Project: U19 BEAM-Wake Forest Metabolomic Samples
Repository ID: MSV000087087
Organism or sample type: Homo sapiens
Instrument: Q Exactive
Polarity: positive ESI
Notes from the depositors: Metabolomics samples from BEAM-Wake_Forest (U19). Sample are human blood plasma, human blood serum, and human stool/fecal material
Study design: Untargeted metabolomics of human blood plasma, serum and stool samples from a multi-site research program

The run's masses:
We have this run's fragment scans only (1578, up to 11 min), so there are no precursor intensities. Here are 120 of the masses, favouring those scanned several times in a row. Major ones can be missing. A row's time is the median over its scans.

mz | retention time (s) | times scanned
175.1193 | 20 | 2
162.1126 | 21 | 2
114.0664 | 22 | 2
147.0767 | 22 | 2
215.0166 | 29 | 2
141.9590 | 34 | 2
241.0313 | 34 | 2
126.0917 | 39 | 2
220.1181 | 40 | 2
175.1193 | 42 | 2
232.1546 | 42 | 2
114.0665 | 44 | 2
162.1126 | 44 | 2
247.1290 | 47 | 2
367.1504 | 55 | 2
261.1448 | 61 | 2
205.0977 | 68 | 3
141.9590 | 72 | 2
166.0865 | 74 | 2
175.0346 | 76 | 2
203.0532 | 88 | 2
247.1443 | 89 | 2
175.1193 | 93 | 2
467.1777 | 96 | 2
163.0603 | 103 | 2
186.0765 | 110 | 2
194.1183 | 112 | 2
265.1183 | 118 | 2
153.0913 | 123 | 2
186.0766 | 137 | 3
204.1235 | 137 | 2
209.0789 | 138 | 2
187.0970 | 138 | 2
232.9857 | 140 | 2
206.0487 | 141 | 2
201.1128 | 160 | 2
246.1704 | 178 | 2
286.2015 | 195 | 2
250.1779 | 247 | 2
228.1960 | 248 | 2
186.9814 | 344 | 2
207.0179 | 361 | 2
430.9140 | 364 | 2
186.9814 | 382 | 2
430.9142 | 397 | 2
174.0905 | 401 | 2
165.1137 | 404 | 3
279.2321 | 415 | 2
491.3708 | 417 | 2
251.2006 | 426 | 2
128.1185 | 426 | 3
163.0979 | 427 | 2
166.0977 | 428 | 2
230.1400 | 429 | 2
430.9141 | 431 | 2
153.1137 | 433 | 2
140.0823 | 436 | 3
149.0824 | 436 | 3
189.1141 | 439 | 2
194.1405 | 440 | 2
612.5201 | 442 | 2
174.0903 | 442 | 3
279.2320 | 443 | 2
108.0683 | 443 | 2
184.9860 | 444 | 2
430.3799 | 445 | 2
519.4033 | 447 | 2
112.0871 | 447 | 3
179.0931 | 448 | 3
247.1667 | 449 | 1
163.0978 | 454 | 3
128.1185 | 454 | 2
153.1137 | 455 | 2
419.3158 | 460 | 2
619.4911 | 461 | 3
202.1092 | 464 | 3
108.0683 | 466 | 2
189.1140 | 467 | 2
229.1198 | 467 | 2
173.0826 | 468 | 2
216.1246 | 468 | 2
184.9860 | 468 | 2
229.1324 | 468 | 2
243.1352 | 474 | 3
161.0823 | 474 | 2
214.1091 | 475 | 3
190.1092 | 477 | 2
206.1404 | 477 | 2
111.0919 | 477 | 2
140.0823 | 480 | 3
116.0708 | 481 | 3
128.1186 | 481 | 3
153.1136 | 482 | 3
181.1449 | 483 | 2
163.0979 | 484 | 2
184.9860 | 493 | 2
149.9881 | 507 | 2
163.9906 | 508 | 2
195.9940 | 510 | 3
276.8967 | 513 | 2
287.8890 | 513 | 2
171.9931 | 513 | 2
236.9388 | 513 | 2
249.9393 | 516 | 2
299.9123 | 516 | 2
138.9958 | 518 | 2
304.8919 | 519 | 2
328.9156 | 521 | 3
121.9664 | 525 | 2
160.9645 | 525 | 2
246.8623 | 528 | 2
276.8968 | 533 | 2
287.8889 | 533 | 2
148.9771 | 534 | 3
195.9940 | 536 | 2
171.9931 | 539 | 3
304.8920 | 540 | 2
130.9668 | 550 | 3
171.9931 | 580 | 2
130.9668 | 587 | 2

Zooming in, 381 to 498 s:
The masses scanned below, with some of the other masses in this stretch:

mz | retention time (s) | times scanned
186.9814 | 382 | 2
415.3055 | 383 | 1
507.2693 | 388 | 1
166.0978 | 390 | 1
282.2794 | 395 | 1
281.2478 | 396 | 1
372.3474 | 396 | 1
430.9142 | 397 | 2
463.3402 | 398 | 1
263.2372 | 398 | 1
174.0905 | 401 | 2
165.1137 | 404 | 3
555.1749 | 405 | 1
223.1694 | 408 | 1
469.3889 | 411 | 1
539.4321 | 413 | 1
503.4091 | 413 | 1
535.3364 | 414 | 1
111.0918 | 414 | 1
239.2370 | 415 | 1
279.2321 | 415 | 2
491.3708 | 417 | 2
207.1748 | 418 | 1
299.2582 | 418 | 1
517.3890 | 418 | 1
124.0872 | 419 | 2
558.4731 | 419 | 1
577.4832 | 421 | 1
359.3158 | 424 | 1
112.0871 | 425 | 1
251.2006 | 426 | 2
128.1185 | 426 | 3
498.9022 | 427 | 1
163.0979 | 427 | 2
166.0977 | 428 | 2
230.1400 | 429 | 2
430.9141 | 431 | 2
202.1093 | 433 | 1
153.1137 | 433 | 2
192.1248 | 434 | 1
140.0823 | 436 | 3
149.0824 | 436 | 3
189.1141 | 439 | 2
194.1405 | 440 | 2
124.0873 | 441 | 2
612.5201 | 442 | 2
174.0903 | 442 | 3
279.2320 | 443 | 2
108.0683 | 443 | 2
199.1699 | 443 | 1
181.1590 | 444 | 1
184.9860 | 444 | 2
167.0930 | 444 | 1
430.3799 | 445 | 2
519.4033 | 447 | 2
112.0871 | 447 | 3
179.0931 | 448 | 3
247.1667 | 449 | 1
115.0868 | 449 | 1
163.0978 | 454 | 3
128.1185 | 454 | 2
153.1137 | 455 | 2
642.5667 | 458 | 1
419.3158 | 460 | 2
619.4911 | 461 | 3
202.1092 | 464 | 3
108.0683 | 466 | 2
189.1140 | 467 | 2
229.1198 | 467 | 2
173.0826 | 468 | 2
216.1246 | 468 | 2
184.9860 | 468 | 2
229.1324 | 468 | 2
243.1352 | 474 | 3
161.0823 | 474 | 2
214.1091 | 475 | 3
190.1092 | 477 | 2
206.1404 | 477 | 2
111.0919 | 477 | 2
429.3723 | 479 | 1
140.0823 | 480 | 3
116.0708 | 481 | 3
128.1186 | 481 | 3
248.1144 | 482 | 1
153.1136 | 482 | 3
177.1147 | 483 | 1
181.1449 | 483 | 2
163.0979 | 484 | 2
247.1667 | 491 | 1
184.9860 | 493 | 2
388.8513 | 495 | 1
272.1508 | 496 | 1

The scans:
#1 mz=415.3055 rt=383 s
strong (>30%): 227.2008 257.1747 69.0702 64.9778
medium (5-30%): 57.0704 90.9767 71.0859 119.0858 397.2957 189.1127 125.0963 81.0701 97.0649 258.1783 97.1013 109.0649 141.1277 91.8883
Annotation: Likely formula C23H42O6 ([M+H]+, ion C23H43O6+). Likely class: Fatty Acyls.
Assigned peaks: 57.0704 = C4H9+; 69.0702 = C5H9+; 71.0859 = C5H11+; 81.0701 = C6H9+; 97.0649 = C6H9O+; 97.1013 = C7H13+; 109.0649 = C7H9O+; 119.0858 = C9H11+; 125.0963 = C8H13O+; 141.1277 = C9H17O+; 189.1127 = C9H17O4+; 227.2008 = C14H27O2+; 257.1747 = C14H25O4+; 397.2957 = C23H41O5+ loss of H2O
Ranked candidates for C23H42O6 [M+H]+: 18% CCCCCCCCC(=O)OCC(C)(C)COC(=O)CCCCCCCC(=O)O (in silico); 82% other

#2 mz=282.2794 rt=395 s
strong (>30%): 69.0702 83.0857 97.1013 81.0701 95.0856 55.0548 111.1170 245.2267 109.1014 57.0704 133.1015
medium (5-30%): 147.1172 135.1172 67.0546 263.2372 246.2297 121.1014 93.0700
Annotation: Ion formula C18H36NO+; adduct and structure open.
Assigned peaks: 55.0548 = C4H7+; 57.0704 = C4H9+; 67.0546 = C5H7+; 69.0702 = C5H9+; 81.0701 = C6H9+; 83.0857 = C6H11+; 93.0700 = C7H9+; 95.0856 = C7H11+; 97.1013 = C7H13+; 109.1014 = C8H13+; 111.1170 = C8H15+; 121.1014 = C9H13+; 133.1015 = C10H13+; 135.1172 = C10H15+; 147.1172 = C11H15+

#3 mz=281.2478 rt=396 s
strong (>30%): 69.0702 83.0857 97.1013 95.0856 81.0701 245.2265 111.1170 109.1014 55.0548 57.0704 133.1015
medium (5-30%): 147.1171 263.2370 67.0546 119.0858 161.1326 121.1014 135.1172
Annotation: Ion formula C18H33O2+; adduct and structure open. Likely class: Fatty Acyls.
Assigned peaks: 55.0548 = C4H7+; 57.0704 = C4H9+; 67.0546 = C5H7+; 69.0702 = C5H9+; 81.0701 = C6H9+; 83.0857 = C6H11+; 95.0856 = C7H11+; 97.1013 = C7H13+; 109.1014 = C8H13+; 111.1170 = C8H15+; 119.0858 = C9H11+; 121.1014 = C9H13+; 133.1015 = C10H13+; 135.1172 = C10H15+; 147.1171 = C11H15+; 245.2265 = C18H29+ loss of 2 H2O; 263.2370 = C18H31O+ loss of H2O

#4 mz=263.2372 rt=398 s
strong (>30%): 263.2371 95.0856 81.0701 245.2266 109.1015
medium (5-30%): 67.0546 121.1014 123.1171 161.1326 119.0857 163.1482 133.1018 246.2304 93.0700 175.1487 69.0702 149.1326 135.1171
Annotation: Ion formula C18H31O+; adduct and structure open. Likely class: Fatty Acyls.
Assigned peaks: 67.0546 = C5H7+; 69.0702 = C5H9+; 81.0701 = C6H9+; 93.0700 = C7H9+; 95.0856 = C7H11+; 109.1015 = C8H13+; 119.0857 = C9H11+; 121.1014 = C9H13+; 123.1171 = C9H15+; 133.1018 = C10H13+; 135.1171 = C10H15+; 149.1326 = C11H17+; 161.1326 = C12H17+; 163.1482 = C12H19+; 175.1487 = C13H19+ loss of C5H12O; 245.2266 = C18H29+ loss of H2O; 263.2371 = C18H31O+ precursor

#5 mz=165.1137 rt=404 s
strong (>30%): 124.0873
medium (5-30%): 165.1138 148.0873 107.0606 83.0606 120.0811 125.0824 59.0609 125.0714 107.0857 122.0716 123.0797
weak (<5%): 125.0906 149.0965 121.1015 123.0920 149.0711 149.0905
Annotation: Ion formula C8H13N4+; adduct and structure open.
Assigned peaks: 59.0609 = C2H7N2+; 83.0606 = C4H7N2+ loss of C4H6N2; 107.0606 = C6H7N2+ loss of C2H6N2; 122.0716 = C6H8N3+ loss of C2H5N; 124.0873 = C6H10N3+ loss of C2H3N; 125.0824 = C5H9N4+ loss of C3H4; 148.0873 = C8H10N3+ loss of NH3; 165.1138 = C8H13N4+ precursor

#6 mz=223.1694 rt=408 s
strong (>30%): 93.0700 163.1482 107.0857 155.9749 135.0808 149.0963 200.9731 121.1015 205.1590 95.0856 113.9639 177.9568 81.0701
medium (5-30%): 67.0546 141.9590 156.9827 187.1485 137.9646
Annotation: Ion formula C14H23O2+; adduct and structure open.
Assigned peaks: 67.0546 = C5H7+; 81.0701 = C6H9+; 93.0700 = C7H9+; 95.0856 = C7H11+; 107.0857 = C8H11+; 121.1015 = C9H13+; 135.0808 = C9H11O+ loss of C5H12O; 149.0963 = C10H13O+ loss of C4H10O; 163.1482 = C12H19+ loss of C2H4O2; 187.1485 = C14H19+ loss of 2 H2O; 205.1590 = C14H21O+ loss of H2O

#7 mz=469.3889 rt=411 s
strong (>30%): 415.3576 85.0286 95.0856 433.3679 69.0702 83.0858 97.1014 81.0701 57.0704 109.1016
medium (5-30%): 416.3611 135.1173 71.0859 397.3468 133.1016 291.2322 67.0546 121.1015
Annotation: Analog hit: MG 24:1 | [M+H]+ | delta +27.9949 | +CO. Likely C28H52O5, observed as [M+H]+. The link is tentative.
Assigned peaks: 57.0704 = C4H9+; 67.0546 = C5H7+; 69.0702 = C5H9+; 71.0859 = C5H11+; 81.0701 = C6H9+; 83.0858 = C6H11+; 85.0286 = C4H5O2+; 95.0856 = C7H11+; 97.1014 = C7H13+; 109.1016 = C8H13+; 121.1015 = C9H13+; 133.1016 = C10H13+; 135.1173 = C10H15+

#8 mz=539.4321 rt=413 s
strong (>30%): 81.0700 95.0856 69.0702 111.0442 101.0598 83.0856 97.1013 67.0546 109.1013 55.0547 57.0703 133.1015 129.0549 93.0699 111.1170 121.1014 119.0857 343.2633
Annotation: Tentative composition C32H59O6+. Another ion of the same compound would help confirm this.
Assigned peaks: 55.0547 = C4H7+; 57.0703 = C4H9+; 67.0546 = C5H7+; 69.0702 = C5H9+; 81.0700 = C6H9+; 83.0856 = C6H11+; 93.0699 = C7H9+; 95.0856 = C7H11+; 97.1013 = C7H13+; 101.0598 = C5H9O2+; 109.1013 = C8H13+; 111.0442 = C6H7O2+; 111.1170 = C8H15+; 119.0857 = C9H11+; 121.1014 = C9H13+; 129.0549 = C6H9O3+; 133.1015 = C10H13+

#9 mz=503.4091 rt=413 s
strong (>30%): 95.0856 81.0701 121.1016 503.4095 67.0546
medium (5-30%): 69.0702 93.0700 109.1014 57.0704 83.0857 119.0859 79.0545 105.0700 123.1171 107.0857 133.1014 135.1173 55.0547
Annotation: Ion formula C32H55O4+; adduct and structure open.
Assigned peaks: 55.0547 = C4H7+; 57.0704 = C4H9+; 67.0546 = C5H7+; 69.0702 = C5H9+; 79.0545 = C6H7+; 81.0701 = C6H9+; 83.0857 = C6H11+; 93.0700 = C7H9+; 95.0856 = C7H11+; 105.0700 = C8H9+; 107.0857 = C8H11+; 109.1014 = C8H13+; 119.0859 = C9H11+; 121.1016 = C9H13+; 123.1171 = C9H15+; 133.1014 = C10H13+; 135.1173 = C10H15+; 503.4095 = C32H55O4+ precursor

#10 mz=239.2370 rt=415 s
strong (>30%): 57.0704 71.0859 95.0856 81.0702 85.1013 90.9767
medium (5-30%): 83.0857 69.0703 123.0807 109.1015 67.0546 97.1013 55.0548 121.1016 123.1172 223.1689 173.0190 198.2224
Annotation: Ion formula C16H31O+; adduct and structure open. Likely class: Fatty Acyls.
Assigned peaks: 55.0548 = C4H7+; 57.0704 = C4H9+; 67.0546 = C5H7+; 69.0703 = C5H9+; 71.0859 = C5H11+; 81.0702 = C6H9+; 83.0857 = C6H11+; 85.1013 = C6H13+; 95.0856 = C7H11+; 97.1013 = C7H13+; 109.1015 = C8H13+; 121.1016 = C9H13+; 123.1172 = C9H15+

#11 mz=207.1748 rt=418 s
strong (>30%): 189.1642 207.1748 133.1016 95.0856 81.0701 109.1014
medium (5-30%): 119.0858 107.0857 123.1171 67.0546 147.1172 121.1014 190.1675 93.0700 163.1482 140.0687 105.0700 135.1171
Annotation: Ion formula C14H23O+; adduct and structure open.
Assigned peaks: 67.0546 = C5H7+; 81.0701 = C6H9+; 93.0700 = C7H9+; 95.0856 = C7H11+; 105.0700 = C8H9+; 107.0857 = C8H11+; 109.1014 = C8H13+ loss of C6H10O; 119.0858 = C9H11+ loss of C5H12O; 121.1014 = C9H13+ loss of C5H10O; 123.1171 = C9H15+ loss of C5H8O; 133.1016 = C10H13+ loss of C4H10O; 135.1171 = C10H15+ loss of C4H8O; 147.1172 = C11H15+ loss of C3H8O; 163.1482 = C12H19+ loss of C2H4O; 189.1642 = C14H21+ loss of H2O; 207.1748 = C14H23O+ precursor

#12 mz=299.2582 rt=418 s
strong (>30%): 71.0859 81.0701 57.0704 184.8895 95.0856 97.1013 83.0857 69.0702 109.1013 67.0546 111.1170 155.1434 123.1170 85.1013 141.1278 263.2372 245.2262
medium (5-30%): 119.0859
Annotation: Ion formula C18H35O3+; adduct and structure open. Likely class: Fatty Acyls.
Assigned peaks: 57.0704 = C4H9+; 67.0546 = C5H7+; 69.0702 = C5H9+; 71.0859 = C5H11+; 81.0701 = C6H9+; 83.0857 = C6H11+; 85.1013 = C6H13+; 95.0856 = C7H11+; 97.1013 = C7H13+; 109.1013 = C8H13+; 111.1170 = C8H15+; 119.0859 = C9H11+; 123.1170 = C9H15+; 141.1278 = C9H17O+; 155.1434 = C10H19O+; 245.2262 = C18H29+ loss of 3 H2O; 263.2372 = C18H31O+ loss of 2 H2O

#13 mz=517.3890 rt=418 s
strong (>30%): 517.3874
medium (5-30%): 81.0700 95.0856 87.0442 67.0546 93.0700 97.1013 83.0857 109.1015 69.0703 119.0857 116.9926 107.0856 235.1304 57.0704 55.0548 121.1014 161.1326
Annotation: Ion formula C32H53O5+; adduct and structure open.
Assigned peaks: 55.0548 = C4H7+; 57.0704 = C4H9+; 67.0546 = C5H7+; 69.0703 = C5H9+; 81.0700 = C6H9+; 83.0857 = C6H11+; 87.0442 = C4H7O2+; 93.0700 = C7H9+; 95.0856 = C7H11+; 97.1013 = C7H13+; 107.0856 = C8H11+; 109.1015 = C8H13+; 119.0857 = C9H11+; 121.1014 = C9H13+; 161.1326 = C12H17+; 517.3874 = C32H53O5+ precursor

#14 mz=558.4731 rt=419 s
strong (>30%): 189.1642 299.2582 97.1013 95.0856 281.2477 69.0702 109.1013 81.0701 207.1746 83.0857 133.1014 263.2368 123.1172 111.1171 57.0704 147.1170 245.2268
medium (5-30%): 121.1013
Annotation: Likely formula C32H60O6 ([M+NH4]+, ion C32H64NO6+). Likely class: Fatty Acyls.
Assigned peaks: 57.0704 = C4H9+; 69.0702 = C5H9+; 81.0701 = C6H9+; 83.0857 = C6H11+; 95.0856 = C7H11+; 97.1013 = C7H13+; 109.1013 = C8H13+; 111.1171 = C8H15+; 121.1013 = C9H13+; 123.1172 = C9H15+; 133.1014 = C10H13+; 147.1170 = C11H15+; 189.1642 = C14H21+; 207.1746 = C14H23O+; 245.2268 = C18H29+; 263.2368 = C18H31O+; 281.2477 = C18H33O2+; 299.2582 = C18H35O3+

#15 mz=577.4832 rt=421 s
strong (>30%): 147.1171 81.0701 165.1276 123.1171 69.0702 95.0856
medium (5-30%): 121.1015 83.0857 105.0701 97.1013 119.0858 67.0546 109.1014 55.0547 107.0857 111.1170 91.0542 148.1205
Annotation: Precursor ion composition C36H65O5+; no structure assigned.
Assigned peaks: 55.0547 = C4H7+; 67.0546 = C5H7+; 69.0702 = C5H9+; 81.0701 = C6H9+; 83.0857 = C6H11+; 91.0542 = C7H7+; 95.0856 = C7H11+; 97.1013 = C7H13+; 105.0701 = C8H9+; 107.0857 = C8H11+; 109.1014 = C8H13+; 111.1170 = C8H15+; 119.0858 = C9H11+; 121.1015 = C9H13+; 123.1171 = C9H15+; 147.1171 = C11H15+; 165.1276 = C11H17O+

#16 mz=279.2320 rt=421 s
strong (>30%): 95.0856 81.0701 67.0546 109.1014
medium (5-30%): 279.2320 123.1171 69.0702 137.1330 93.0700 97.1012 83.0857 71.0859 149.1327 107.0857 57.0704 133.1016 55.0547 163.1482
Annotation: Ion formula C18H31O2+; adduct and structure open. Likely class: Fatty Acyls.
Assigned peaks: 55.0547 = C4H7+; 57.0704 = C4H9+; 67.0546 = C5H7+; 69.0702 = C5H9+; 71.0859 = C5H11+; 81.0701 = C6H9+; 83.0857 = C6H11+; 93.0700 = C7H9+; 95.0856 = C7H11+; 97.1012 = C7H13+; 107.0857 = C8H11+; 109.1014 = C8H13+; 123.1171 = C9H15+; 133.1016 = C10H13+; 137.1330 = C10H17+; 149.1327 = C11H17+; 163.1482 = C12H19+; 279.2320 = C18H31O2+ precursor

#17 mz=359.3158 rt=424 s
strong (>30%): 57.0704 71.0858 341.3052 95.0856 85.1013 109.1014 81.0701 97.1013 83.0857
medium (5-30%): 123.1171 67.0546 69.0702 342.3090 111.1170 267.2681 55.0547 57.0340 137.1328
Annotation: Lipid MG 18:0 (C21H42O4, [M+H]+), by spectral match. (monoacylglycerol).
Assigned peaks: 55.0547 = C4H7+; 57.0340 = C3H5O+; 57.0704 = C4H9+; 67.0546 = C5H7+; 69.0702 = C5H9+; 71.0858 = C5H11+; 81.0701 = C6H9+; 83.0857 = C6H11+; 85.1013 = C6H13+; 95.0856 = C7H11+; 97.1013 = C7H13+; 109.1014 = C8H13+; 111.1170 = C8H15+; 123.1171 = C9H15+; 137.1328 = C10H17+; 267.2681 = C18H35O+ loss of C3H8O3; 341.3052 = C21H41O3+ loss of H2O

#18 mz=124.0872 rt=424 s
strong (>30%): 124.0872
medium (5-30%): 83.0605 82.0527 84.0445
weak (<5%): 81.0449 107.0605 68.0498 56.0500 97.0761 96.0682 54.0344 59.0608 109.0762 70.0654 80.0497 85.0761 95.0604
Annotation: Ion formula C6H10N3+; adduct and structure open.
Assigned peaks: 54.0344 = C3H4N+ loss of C3H6N2; 56.0500 = C3H6N+ loss of C3H4N2; 59.0608 = C2H7N2+ loss of C4H3N; 68.0498 = C4H6N+ loss of C2H4N2; 70.0654 = C4H8N+ loss of C2H2N2; 80.0497 = C5H6N+ loss of CH4N2; 81.0449 = C4H5N2+ loss of C2H5N; 83.0605 = C4H7N2+ loss of C2H3N; 97.0761 = C5H9N2+ loss of HCN; 107.0605 = C6H7N2+ loss of NH3; 124.0872 = C6H10N3+ precursor

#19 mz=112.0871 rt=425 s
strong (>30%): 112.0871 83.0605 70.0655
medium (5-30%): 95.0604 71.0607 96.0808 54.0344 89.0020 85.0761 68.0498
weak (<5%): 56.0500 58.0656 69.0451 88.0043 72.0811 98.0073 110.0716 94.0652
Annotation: Ion formula C5H10N3+; adduct and structure open.
Assigned peaks: 54.0344 = C3H4N+ loss of C2H6N2; 56.0500 = C3H6N+ loss of C2H4N2; 58.0656 = C3H8N+ loss of C2H2N2; 68.0498 = C4H6N+ loss of CH4N2; 69.0451 = C3H5N2+ loss of C2H5N; 70.0655 = C4H8N+ loss of CH2N2; 71.0607 = C3H7N2+ loss of C2H3N; 72.0811 = C4H10N+ loss of CN2; 83.0605 = C4H7N2+ loss of CH3N; 85.0761 = C4H9N2+ loss of HCN; 95.0604 = C5H7N2+ loss of NH3; 112.0871 = C5H10N3+ precursor

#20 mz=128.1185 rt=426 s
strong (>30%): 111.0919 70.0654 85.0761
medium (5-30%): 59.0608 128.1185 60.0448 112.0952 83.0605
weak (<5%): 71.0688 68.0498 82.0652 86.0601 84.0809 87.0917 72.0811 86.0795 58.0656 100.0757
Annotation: Ion formula C6H14N3+; adduct and structure open.
Assigned peaks: 59.0608 = C2H7N2+ loss of C4H7N; 70.0654 = C4H8N+ loss of C2H6N2; 83.0605 = C4H7N2+ loss of C2H7N; 85.0761 = C4H9N2+ loss of C2H5N; 111.0919 = C6H11N2+ loss of NH3; 128.1185 = C6H14N3+ precursor
Ranked candidates for C6H13N3 [M+H]+: 10% 2-(2-methyl-4,5-dihydroimidazol-1-yl)ethanamine, CC1=NCCN1CCN; 90% other

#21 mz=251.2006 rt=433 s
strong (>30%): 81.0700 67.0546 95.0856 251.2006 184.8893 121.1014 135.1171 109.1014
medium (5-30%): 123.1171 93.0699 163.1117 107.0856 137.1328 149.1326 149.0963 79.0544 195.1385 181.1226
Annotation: Ion formula C16H27O2+; adduct and structure open. Likely class: Fatty Acyls.
Assigned peaks: 67.0546 = C5H7+; 79.0544 = C6H7+; 81.0700 = C6H9+; 93.0699 = C7H9+; 95.0856 = C7H11+; 107.0856 = C8H11+; 109.1014 = C8H13+; 121.1014 = C9H13+; 123.1171 = C9H15+; 135.1171 = C10H15+; 137.1328 = C10H17+; 149.0963 = C10H13O+; 149.1326 = C11H17+; 163.1117 = C11H15O+ loss of C5H12O; 181.1226 = C11H17O2+ loss of C5H10; 195.1385 = C12H19O2+ loss of C4H8; 251.2006 = C16H27O2+ precursor

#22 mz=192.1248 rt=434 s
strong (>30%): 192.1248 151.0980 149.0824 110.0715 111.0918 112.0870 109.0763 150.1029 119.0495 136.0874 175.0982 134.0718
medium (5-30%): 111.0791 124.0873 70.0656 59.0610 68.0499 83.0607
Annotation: Ion formula C9H14N5+; adduct and structure open.
Assigned peaks: 59.0610 = C2H7N2+; 68.0499 = C4H6N+; 70.0656 = C4H8N+; 83.0607 = C4H7N2+; 109.0763 = C6H9N2+ loss of C3H5N3; 110.0715 = C5H8N3+ loss of C4H6N2; 111.0918 = C6H11N2+ loss of C3H3N3; 112.0870 = C5H10N3+ loss of C4H4N2; 124.0873 = C6H10N3+ loss of C3H4N2; 134.0718 = C7H8N3+ loss of C2H6N2; 136.0874 = C7H10N3+ loss of C2H4N2; 149.0824 = C7H9N4+ loss of C2H5N; 150.1029 = C8H12N3+ loss of CH2N2; 151.0980 = C7H11N4+ loss of C2H3N; 175.0982 = C9H11N4+ loss of NH3; 192.1248 = C9H14N5+ precursor

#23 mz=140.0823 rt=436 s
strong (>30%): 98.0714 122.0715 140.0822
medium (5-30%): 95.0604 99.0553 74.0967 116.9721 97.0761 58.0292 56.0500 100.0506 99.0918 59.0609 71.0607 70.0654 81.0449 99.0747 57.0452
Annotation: Likely formula C6H9N3O ([M+H]+, ion C6H10N3O+). Likely class: Organonitrogen compounds.
Assigned peaks: 56.0500 = C3H6N+ loss of C3H4N2O; 57.0452 = C2H5N2+ loss of C4H5NO; 58.0292 = C2H4NO+ loss of C4H6N2; 59.0609 = C2H7N2+ loss of C4H3NO; 70.0654 = C4H8N+ loss of C2H2N2O; 71.0607 = C3H7N2+ loss of C3H3NO; 81.0449 = C4H5N2+ loss of C2H5NO; 95.0604 = C5H7N2+ loss of CH3NO; 97.0761 = C5H9N2+ loss of HNCO; 98.0714 = C4H8N3+ loss of C2H2O; 99.0553 = C4H7N2O+ loss of C2H3N; 100.0506 = C3H6N3O+ loss of C3H4; 122.0715 = C6H8N3+ loss of H2O; 140.0822 = C6H10N3O+ precursor

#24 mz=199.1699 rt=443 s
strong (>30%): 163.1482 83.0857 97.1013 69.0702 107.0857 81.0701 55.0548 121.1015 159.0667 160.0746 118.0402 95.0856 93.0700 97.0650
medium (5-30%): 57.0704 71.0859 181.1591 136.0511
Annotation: Ion formula C12H23O2+; adduct and structure open.
Assigned peaks: 55.0548 = C4H7+; 57.0704 = C4H9+; 69.0702 = C5H9+; 71.0859 = C5H11+; 81.0701 = C6H9+; 83.0857 = C6H11+; 93.0700 = C7H9+; 95.0856 = C7H11+; 97.0650 = C6H9O+; 97.1013 = C7H13+; 107.0857 = C8H11+; 121.1015 = C9H13+; 163.1482 = C12H19+ loss of 2 H2O; 181.1591 = C12H21O+ loss of H2O

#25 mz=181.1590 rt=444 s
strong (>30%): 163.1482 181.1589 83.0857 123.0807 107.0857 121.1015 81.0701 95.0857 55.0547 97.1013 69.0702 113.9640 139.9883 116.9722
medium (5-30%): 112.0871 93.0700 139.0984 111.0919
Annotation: The ion is best explained as C12H21O+.
Assigned peaks: 55.0547 = C4H7+; 69.0702 = C5H9+; 81.0701 = C6H9+; 83.0857 = C6H11+ loss of C6H10O; 93.0700 = C7H9+ loss of C5H12O; 95.0857 = C7H11+ loss of C5H10O; 97.1013 = C7H13+ loss of C5H8O; 107.0857 = C8H11+ loss of C4H10O; 121.1015 = C9H13+ loss of C3H8O; 123.0807 = C8H11O+ loss of C4H10; 163.1482 = C12H19+ loss of H2O; 181.1589 = C12H21O+ precursor

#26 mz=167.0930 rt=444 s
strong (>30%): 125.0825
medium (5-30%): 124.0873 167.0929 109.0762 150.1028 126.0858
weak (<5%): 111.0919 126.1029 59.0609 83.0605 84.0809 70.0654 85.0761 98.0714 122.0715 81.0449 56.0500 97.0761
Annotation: Likely formula C7H10N4O ([M+H]+, ion C7H11N4O+). Likely class: Organonitrogen compounds.
Assigned peaks: 109.0762 = C6H9N2+ loss of CH2N2O; 111.0919 = C6H11N2+ loss of CN2O; 124.0873 = C6H10N3+ loss of HNCO; 125.0825 = C5H9N4+ loss of C2H2O; 167.0929 = C7H11N4O+ precursor
Ranked candidates for C7H10N4O [M+H]+: 6% CC(=O)Nc1nc(C)nc(C)n1 (in silico); 5% CC(=O)Nc1nnc(C)c(C)n1 (in silico); 4% N-[6-(methylamino)pyrimidin-4-yl]acetamide, CNc1cc(NC(C)=O)ncn1; 85% other

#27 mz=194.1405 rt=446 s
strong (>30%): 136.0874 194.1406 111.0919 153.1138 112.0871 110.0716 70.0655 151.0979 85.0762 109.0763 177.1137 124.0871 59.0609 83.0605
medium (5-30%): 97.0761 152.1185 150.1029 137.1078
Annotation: Ion formula C9H16N5+; adduct and structure open.
Assigned peaks: 59.0609 = C2H7N2+; 70.0655 = C4H8N+; 83.0605 = C4H7N2+; 85.0762 = C4H9N2+; 97.0761 = C5H9N2+ loss of C4H7N3; 109.0763 = C6H9N2+ loss of C3H7N3; 110.0716 = C5H8N3+ loss of C4H8N2; 111.0919 = C6H11N2+ loss of C3H5N3; 112.0871 = C5H10N3+ loss of C4H6N2; 124.0871 = C6H10N3+ loss of C3H6N2; 136.0874 = C7H10N3+ loss of C2H6N2; 137.1078 = C8H13N2+ loss of CH3N3; 150.1029 = C8H12N3+ loss of CH4N2; 151.0979 = C7H11N4+ loss of C2H5N; 152.1185 = C8H14N3+ loss of CH2N2; 153.1138 = C7H13N4+ loss of C2H3N; 194.1406 = C9H16N5+ precursor

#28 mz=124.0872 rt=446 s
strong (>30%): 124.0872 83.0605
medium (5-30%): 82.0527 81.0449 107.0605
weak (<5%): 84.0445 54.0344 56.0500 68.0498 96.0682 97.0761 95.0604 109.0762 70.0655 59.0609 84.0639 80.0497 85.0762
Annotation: Ion formula C6H10N3+; adduct and structure open.
Assigned peaks: 54.0344 = C3H4N+ loss of C3H6N2; 56.0500 = C3H6N+ loss of C3H4N2; 68.0498 = C4H6N+ loss of C2H4N2; 81.0449 = C4H5N2+ loss of C2H5N; 83.0605 = C4H7N2+ loss of C2H3N; 95.0604 = C5H7N2+ loss of CH3N; 97.0761 = C5H9N2+ loss of HCN; 107.0605 = C6H7N2+ loss of NH3; 124.0872 = C6H10N3+ precursor

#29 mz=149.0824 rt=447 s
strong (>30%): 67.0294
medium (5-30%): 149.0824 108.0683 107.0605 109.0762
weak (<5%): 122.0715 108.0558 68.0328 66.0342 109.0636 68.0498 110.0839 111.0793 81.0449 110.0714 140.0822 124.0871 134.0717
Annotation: Ion formula C7H9N4+; adduct and structure open.
Assigned peaks: 67.0294 = C3H3N2+ loss of C4H6N2; 107.0605 = C6H7N2+ loss of CH2N2; 108.0558 = C5H6N3+ loss of C2H3N; 109.0762 = C6H9N2+ loss of CN2; 122.0715 = C6H8N3+ loss of HCN; 149.0824 = C7H9N4+ precursor

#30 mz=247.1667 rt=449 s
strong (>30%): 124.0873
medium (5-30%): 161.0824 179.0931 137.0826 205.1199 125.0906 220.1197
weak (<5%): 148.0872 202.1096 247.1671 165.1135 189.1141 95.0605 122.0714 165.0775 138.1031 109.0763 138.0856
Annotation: Ion formula C12H19N6+; adduct and structure open.
Assigned peaks: 124.0873 = C6H10N3+; 137.0826 = C6H9N4+; 161.0824 = C8H9N4+ loss of C4H10N2; 205.1199 = C9H13N6+ loss of C3H6; 247.1671 = C12H19N6+ precursor

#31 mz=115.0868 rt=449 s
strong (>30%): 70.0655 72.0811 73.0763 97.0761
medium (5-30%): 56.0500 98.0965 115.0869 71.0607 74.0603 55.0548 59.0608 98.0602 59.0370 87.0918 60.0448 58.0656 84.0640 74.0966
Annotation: Likely formula C5H10N2O ([M+H]+, ion C5H11N2O+).
Assigned peaks: 55.0548 = C4H7+ loss of CH4N2O; 56.0500 = C3H6N+ loss of C2H5NO; 58.0656 = C3H8N+ loss of C2H3NO; 59.0608 = C2H7N2+ loss of C3H4O; 60.0448 = C2H6NO+ loss of C3H5N; 70.0655 = C4H8N+ loss of CH3NO; 71.0607 = C3H7N2+ loss of C2H4O; 72.0811 = C4H10N+ loss of HNCO; 73.0763 = C3H9N2+ loss of C2H2O; 74.0603 = C3H8NO+ loss of C2H3N; 87.0918 = C4H11N2+ loss of CO; 97.0761 = C5H9N2+ loss of H2O; 98.0602 = C5H8NO+ loss of NH3; 115.0869 = C5H11N2O+ precursor

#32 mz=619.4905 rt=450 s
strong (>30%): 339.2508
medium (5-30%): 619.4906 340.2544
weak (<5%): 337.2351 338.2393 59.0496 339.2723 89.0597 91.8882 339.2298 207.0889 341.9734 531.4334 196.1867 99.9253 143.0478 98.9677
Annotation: Ion formula C36H68NaO6+; adduct and structure open. Another ion of the same compound would help confirm this.
Assigned peaks: 337.2351 = C18H34NaO4+; 339.2508 = C18H36NaO4+; 619.4906 = C36H68NaO6+ precursor

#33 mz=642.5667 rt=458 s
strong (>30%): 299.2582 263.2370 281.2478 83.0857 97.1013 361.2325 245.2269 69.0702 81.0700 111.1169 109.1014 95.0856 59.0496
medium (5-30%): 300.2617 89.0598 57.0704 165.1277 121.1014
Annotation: Tentative composition C38H76NO6+.
Assigned peaks: 57.0704 = C4H9+; 59.0496 = C3H7O+; 69.0702 = C5H9+; 81.0700 = C6H9+; 83.0857 = C6H11+; 95.0856 = C7H11+; 97.1013 = C7H13+; 109.1014 = C8H13+; 111.1169 = C8H15+; 121.1014 = C9H13+; 165.1277 = C11H17O+; 245.2269 = C18H29+; 263.2370 = C18H31O+; 281.2478 = C18H33O2+; 299.2582 = C18H35O3+

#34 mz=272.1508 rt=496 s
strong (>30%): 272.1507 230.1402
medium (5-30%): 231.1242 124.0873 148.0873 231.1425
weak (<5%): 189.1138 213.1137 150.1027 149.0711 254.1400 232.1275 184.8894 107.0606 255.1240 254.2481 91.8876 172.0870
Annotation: Best formula C14H17N5O as [M+H]+; not identified further.
Assigned peaks: 107.0606 = C6H7N2+; 124.0873 = C6H10N3+; 148.0873 = C8H10N3+; 149.0711 = C8H9N2O+; 150.1027 = C8H12N3+; 172.0870 = C10H10N3+; 189.1138 = C10H13N4+ loss of C4H5NO; 213.1137 = C12H13N4+ loss of C2H5NO; 230.1402 = C12H16N5+ loss of C2H2O; 231.1242 = C12H15N4O+ loss of C2H3N; 254.1400 = C14H16N5+ loss of H2O; 255.1240 = C14H15N4O+ loss of NH3; 272.1507 = C14H18N5O+ precursor

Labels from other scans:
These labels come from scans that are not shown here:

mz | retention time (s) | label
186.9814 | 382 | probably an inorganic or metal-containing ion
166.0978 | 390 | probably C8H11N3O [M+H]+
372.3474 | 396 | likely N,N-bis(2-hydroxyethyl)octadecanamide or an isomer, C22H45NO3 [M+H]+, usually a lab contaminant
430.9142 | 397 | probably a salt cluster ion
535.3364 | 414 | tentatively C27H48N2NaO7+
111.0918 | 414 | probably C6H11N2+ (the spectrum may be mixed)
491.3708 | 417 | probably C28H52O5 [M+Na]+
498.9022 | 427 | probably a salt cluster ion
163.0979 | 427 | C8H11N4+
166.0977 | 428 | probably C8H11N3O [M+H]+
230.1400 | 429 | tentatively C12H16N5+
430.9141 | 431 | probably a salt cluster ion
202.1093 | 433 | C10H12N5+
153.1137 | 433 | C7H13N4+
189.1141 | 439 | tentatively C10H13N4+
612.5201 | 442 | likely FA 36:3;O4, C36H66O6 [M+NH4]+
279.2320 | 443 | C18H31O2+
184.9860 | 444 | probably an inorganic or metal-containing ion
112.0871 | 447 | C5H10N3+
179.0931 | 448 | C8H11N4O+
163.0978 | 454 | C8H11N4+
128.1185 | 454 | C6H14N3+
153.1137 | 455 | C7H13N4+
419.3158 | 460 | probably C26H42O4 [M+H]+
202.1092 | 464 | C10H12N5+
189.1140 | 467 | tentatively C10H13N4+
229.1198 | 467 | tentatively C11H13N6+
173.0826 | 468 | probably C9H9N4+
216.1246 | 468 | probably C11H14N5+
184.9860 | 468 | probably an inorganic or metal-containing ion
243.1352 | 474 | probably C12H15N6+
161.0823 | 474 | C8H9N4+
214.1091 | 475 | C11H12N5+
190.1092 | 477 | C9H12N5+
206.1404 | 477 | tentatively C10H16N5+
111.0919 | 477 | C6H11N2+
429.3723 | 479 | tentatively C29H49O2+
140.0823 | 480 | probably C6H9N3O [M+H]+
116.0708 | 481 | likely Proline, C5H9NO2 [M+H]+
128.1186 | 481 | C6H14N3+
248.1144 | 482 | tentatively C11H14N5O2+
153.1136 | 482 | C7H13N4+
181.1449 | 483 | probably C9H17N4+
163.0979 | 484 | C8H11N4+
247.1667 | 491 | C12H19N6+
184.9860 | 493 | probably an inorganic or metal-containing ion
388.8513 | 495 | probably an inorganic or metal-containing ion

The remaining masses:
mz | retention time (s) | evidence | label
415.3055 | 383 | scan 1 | probably C23H42O6 [M+H]+
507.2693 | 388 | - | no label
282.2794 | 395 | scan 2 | C18H36NO+
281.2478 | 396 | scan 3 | C18H33O2+
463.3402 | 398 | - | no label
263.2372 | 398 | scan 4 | C18H31O+
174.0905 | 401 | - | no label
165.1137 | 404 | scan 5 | C8H13N4+
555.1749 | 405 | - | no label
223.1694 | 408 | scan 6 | C14H23O2+
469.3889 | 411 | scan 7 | probably C28H52O5 [M+H]+
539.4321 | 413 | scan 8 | tentatively C32H59O6+
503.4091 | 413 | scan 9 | C32H55O4+
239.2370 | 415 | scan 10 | C16H31O+
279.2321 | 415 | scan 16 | C18H31O2+
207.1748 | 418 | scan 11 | C14H23O+
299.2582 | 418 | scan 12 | C18H35O3+
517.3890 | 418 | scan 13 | C32H53O5+
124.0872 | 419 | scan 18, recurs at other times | C6H10N3+ (perhaps background, or a peak's tail)
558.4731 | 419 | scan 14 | probably C32H60O6 [M+NH4]+
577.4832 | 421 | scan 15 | C36H65O5+
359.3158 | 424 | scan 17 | putatively MG 18:0, C21H42O4 [M+H]+
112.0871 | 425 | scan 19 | C5H10N3+
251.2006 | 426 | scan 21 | C16H27O2+
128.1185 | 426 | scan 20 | C6H14N3+
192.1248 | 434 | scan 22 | C9H14N5+
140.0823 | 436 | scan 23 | probably C6H9N3O [M+H]+
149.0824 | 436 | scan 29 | C7H9N4+
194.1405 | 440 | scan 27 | C9H16N5+
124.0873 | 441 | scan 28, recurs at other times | C6H10N3+ (perhaps background, or a peak's tail)
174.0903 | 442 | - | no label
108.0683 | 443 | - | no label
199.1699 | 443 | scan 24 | C12H23O2+
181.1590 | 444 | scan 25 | C12H21O+
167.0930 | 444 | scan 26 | probably C7H10N4O [M+H]+
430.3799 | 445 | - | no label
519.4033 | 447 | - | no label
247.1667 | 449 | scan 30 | C12H19N6+
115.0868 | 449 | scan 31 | probably C5H10N2O [M+H]+
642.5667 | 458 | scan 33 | tentatively C38H76NO6+
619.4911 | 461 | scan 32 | probably C36H68NaO6+
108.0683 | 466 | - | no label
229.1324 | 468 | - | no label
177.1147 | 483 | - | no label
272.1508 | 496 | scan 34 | probably C14H17N5O [M+H]+